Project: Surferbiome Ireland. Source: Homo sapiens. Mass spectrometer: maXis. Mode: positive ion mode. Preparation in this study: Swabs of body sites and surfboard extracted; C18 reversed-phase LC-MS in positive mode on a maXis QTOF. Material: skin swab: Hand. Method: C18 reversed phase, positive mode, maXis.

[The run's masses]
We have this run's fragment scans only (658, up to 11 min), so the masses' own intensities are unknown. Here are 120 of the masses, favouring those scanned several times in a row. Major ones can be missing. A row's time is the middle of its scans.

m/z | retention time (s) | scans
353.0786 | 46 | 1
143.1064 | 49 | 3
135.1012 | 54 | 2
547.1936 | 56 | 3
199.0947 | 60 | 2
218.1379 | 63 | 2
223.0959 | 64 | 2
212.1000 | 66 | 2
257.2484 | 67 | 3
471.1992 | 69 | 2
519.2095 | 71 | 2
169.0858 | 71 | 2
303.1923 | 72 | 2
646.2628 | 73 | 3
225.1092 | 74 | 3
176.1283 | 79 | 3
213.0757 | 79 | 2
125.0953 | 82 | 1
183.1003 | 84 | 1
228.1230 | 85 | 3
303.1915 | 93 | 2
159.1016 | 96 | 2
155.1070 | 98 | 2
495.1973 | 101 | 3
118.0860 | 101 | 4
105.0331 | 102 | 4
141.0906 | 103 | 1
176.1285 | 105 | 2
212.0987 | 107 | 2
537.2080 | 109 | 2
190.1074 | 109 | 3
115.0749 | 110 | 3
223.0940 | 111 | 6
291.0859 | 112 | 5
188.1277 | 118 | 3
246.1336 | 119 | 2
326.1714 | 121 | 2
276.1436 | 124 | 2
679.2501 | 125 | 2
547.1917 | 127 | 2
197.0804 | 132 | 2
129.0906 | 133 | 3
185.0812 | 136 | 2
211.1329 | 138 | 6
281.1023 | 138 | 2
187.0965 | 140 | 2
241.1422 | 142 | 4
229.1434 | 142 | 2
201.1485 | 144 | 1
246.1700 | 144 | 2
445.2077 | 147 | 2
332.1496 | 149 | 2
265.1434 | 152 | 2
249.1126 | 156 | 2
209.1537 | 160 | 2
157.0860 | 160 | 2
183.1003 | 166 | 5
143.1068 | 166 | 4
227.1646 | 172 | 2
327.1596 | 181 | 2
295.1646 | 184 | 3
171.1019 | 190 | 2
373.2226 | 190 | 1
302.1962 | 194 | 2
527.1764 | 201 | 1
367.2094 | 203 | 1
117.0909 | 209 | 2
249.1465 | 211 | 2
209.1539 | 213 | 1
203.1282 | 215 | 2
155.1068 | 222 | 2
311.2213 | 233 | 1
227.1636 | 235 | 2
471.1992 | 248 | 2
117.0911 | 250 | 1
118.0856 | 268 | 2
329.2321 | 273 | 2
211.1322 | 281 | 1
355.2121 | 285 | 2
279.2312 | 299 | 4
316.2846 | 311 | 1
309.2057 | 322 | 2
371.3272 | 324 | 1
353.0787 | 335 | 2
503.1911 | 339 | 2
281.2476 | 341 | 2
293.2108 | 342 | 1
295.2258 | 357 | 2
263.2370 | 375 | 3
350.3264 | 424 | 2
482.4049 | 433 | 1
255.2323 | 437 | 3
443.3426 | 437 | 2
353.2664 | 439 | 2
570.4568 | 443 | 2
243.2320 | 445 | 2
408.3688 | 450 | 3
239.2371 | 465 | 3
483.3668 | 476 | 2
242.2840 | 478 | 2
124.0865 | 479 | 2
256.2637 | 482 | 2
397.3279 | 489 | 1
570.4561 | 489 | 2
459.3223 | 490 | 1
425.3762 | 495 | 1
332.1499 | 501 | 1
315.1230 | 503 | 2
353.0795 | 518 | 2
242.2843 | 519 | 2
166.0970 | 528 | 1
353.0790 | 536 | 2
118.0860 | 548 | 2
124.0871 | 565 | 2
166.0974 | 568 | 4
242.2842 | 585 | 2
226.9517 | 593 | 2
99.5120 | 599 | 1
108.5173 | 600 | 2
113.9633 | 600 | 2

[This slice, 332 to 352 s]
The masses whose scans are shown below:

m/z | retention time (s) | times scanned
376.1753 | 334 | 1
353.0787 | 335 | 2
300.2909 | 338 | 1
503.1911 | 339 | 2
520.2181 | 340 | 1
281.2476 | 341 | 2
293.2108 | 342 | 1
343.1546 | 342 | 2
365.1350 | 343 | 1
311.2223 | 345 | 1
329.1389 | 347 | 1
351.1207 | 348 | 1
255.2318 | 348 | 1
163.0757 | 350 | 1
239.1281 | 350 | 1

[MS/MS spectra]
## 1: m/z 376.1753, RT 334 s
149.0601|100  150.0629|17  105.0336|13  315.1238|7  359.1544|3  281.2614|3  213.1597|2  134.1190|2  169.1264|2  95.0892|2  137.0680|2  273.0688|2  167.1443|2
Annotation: Best ion formula, uncertain: C20H26NO6+. This ion alone may not settle the call.
Assigned peaks: 105.0336 C7H5O+; 149.0601 C9H9O2+; 315.1238 C18H19O5+ (C2H7NO lost)

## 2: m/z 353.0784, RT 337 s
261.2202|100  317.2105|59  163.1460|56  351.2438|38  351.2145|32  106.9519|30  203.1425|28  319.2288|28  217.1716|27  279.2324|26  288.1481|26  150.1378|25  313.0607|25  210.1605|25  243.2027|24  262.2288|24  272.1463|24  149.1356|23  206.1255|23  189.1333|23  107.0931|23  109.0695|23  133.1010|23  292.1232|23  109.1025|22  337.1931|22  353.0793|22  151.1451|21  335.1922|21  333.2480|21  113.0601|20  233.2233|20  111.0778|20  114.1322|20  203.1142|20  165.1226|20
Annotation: Low-mass fragments fit 133.1010 C10H13+, 113.0601 C6H9O2+.

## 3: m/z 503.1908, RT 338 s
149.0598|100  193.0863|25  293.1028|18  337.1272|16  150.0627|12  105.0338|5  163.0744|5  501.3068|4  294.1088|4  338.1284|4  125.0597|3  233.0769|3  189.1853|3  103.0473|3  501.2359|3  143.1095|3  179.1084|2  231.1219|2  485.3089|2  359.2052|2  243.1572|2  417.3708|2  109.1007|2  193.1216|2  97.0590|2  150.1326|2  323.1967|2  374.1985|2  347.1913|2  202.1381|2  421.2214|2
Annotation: C26H31O10+; most likely C26H30O10 as [M+H]+. No structure assigned.
Assigned peaks: 105.0338 C7H5O+; 149.0598 C9H9O2+; 163.0744 C10H11O2+; 193.0863 C11H13O3+; 293.1028 C15H17O6+; 337.1272 C17H21O7+ (C9H10O3 lost)
Possible structures for C26H30O10 [M+H]+ (probability): O=C(CCC(=O)OCCOCCOC(=O)c1ccccc1)OCCOCCOC(=O)c1ccccc1 (in silico) 0.22; not listed 0.78

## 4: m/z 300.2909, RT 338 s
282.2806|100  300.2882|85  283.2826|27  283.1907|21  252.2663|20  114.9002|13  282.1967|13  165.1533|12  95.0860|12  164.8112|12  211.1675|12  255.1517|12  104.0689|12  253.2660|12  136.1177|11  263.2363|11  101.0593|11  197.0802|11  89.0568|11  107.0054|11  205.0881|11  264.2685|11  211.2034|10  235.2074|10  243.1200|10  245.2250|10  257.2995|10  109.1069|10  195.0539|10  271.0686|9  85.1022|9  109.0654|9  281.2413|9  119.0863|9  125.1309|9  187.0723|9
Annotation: The ion is C18H38NO2+. Some main peaks are unassigned, so the spectrum may be mixed.

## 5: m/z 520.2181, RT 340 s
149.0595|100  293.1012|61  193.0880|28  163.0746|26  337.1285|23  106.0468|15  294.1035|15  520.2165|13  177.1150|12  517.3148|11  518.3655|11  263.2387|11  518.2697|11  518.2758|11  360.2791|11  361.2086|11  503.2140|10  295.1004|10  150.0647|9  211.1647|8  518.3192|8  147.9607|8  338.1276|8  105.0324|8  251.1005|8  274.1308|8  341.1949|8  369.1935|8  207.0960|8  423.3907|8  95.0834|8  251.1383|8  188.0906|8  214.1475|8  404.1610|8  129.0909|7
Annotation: Appears at about the same time as scan 3, and together they fit one molecule, C26H30O10, as [M+H]+ there and [M+NH4]+ here. So this ion is probably C26H34NO10+.
Assigned peaks: 129.0909 C7H13O2+; 149.0595 C9H9O2+; 163.0746 C10H11O2+; 177.1150 C11H15NO+•; 188.0906 C8H14NO4+; 193.0880 C14H11N+•; 293.1012 C15H17O6+; 337.1285 C17H21O7+ (C9H13NO3 lost); 341.1949 C18H29O6+ (C8H5NO4 lost); 503.2140 C26H33NO9+•; 520.2165 precursor

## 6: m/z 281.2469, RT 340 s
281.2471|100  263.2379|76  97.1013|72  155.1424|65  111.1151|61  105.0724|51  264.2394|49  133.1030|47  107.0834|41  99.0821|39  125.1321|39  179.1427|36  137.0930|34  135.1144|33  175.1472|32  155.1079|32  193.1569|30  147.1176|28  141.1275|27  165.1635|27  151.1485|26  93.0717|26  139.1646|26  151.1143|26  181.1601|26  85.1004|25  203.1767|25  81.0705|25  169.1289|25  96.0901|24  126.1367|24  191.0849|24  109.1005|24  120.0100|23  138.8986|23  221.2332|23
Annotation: Best ion formula, uncertain: C18H33O2+.

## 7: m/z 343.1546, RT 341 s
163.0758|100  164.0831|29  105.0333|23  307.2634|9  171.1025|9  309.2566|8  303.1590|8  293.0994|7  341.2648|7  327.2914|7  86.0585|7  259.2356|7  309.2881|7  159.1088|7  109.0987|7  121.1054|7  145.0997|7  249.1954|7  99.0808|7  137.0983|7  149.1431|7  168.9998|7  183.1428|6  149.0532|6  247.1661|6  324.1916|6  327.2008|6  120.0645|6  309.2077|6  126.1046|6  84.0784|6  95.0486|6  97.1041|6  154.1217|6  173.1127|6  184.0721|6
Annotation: [M+H]+ of C20H22O5; probably Di(propylene glycol) dibenzoate, CC(COCC(C)OC(=O)c1ccccc1)OC(=O)c1ccccc1 or a near isomer.
Assigned peaks: 95.0486 C6H7O+; 99.0808 C6H11O+; 105.0333 C7H5O+; 163.0758 C10H11O2+ (C10H12O3 lost); 164.0831 C10H12O2+•; 171.1025 C9H15O3+ (C11H8O2 lost)
Possible structures for C20H22O5 [M+H]+ (probability): Di(propylene glycol) dibenzoate, CC(COCC(C)OC(=O)c1ccccc1)OC(=O)c1ccccc1 0.43; 3-(3-benzoyloxypropoxy)propyl benzoate, O=C(OCCCOCCCOC(=O)c1ccccc1)c1ccccc1 0.08; 2-(2-benzoyloxypropoxy)propyl benzoate, CC(COC(=O)c1ccccc1)OCC(C)OC(=O)c1ccccc1 0.06; not listed 0.43

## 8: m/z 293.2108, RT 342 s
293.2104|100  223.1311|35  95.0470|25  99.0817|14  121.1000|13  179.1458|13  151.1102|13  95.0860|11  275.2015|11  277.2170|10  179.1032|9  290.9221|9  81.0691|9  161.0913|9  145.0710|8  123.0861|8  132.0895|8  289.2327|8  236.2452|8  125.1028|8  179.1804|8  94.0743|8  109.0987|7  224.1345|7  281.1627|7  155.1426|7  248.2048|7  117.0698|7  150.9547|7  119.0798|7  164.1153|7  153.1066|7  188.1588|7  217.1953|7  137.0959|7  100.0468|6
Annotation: The ion is C18H29O3+. This scan alone may not settle the call.

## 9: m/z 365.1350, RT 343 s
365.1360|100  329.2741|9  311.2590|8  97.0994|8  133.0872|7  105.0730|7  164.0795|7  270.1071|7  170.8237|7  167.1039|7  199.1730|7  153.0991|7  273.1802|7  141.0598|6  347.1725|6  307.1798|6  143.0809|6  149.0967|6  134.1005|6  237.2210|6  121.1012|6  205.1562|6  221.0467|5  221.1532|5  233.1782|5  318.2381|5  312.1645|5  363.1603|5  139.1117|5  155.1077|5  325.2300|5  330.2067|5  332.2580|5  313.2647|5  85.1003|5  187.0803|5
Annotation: The ion is C20H22NaO5+. This ion alone may not settle the call.

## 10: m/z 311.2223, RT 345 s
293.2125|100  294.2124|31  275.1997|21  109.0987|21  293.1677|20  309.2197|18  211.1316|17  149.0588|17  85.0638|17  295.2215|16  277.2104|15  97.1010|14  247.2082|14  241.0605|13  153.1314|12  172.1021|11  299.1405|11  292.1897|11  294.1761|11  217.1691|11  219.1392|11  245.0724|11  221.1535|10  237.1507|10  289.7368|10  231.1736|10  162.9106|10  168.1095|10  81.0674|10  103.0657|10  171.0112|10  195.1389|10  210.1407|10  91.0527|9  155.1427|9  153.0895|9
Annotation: C18H31O4+; most likely C18H30O4 as [M+H]+. No structure assigned. Some main peaks are unassigned, so the spectrum may be mixed.

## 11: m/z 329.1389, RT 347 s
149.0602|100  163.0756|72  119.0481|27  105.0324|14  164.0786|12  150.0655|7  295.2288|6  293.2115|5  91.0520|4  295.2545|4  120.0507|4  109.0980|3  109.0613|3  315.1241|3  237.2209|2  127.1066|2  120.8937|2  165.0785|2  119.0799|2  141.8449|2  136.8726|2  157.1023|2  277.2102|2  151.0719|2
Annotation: C19H21O5+; most likely C19H20O5 as [M+H]+. No structure assigned. This scan alone may not settle the call.
Assigned peaks: 149.0602 C9H9O2+ (C10H12O3 lost); 163.0756 C10H11O2+ (C9H10O3 lost)

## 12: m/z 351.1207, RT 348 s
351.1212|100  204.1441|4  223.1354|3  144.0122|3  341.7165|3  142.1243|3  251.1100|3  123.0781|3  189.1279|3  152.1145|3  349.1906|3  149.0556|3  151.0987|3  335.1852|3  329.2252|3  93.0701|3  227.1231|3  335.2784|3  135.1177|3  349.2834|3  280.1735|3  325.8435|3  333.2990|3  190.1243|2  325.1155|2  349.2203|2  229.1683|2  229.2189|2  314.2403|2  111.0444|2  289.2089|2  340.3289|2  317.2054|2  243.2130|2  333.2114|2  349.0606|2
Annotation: Comes out with scan 11, and together they fit one molecule, C19H20O5, as [M+H]+ there and [M+Na]+ here. So this ion is probably C19H20NaO5+.

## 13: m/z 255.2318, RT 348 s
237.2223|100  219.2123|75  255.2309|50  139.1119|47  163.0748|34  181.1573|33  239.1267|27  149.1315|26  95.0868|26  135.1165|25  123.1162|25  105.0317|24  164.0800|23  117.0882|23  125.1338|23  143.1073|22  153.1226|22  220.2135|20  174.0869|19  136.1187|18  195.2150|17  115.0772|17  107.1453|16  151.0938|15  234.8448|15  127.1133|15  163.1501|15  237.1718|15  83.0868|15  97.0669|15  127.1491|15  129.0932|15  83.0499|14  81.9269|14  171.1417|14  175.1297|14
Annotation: The ion is C16H31O2+.

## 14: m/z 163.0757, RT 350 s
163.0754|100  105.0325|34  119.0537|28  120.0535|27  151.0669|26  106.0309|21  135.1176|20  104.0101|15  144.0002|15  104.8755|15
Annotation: The ion is C10H11O2+. Possibly formed in the source. Some main peaks are unassigned, so the spectrum may be mixed.

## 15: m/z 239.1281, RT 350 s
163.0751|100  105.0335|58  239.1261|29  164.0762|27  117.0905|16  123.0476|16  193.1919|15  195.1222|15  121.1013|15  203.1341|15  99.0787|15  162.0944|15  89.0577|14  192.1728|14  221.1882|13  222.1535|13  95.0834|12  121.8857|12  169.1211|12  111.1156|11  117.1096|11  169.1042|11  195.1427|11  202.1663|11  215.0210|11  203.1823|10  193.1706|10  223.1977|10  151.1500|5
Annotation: C13H19O4+; most likely C13H18O4 as [M+H]+. No structure assigned.

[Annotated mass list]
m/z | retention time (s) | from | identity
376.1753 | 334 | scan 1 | tentatively C20H26NO6+
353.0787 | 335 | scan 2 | unlabelled
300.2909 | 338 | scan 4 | probably C18H38NO2+ (the spectrum may be mixed)
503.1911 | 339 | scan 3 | probably C26H30O10 [M+H]+
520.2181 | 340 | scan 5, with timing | probably [M+NH4]+ of the molecule that gives 503.1911 (C26H30O10)
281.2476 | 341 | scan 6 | tentatively C18H33O2+
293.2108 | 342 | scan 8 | probably C18H29O3+
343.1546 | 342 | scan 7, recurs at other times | likely Di(propylene glycol) dibenzoate or an isomer, C20H22O5 [M+H]+, usually a lab contaminant (perhaps background, or a peak's tail)
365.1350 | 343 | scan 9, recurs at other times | probably C20H22NaO5+ (perhaps background, or a peak's tail)
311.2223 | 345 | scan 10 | probably C18H30O4 [M+H]+ (the spectrum may be mixed)
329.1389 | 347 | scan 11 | probably C19H20O5 [M+H]+
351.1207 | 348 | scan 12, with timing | probably [M+Na]+ of the molecule that gives 329.1389 (C19H20O5)
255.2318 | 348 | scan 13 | probably C16H31O2+
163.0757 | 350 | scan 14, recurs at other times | probably C10H11O2+ (the spectrum may be mixed) (perhaps background, or a peak's tail)
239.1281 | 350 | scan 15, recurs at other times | probably C13H18O4 [M+H]+ (perhaps background, or a peak's tail)

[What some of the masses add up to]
- At 339 s, 2 masses probably come from one molecule, C26H30O10: 503.1911 [M+H]+ and 520.2181 [M+NH4]+.
- At 347 s, 2 masses probably come from one molecule, C19H20O5: 329.1389 [M+H]+ and 351.1207 [M+Na]+.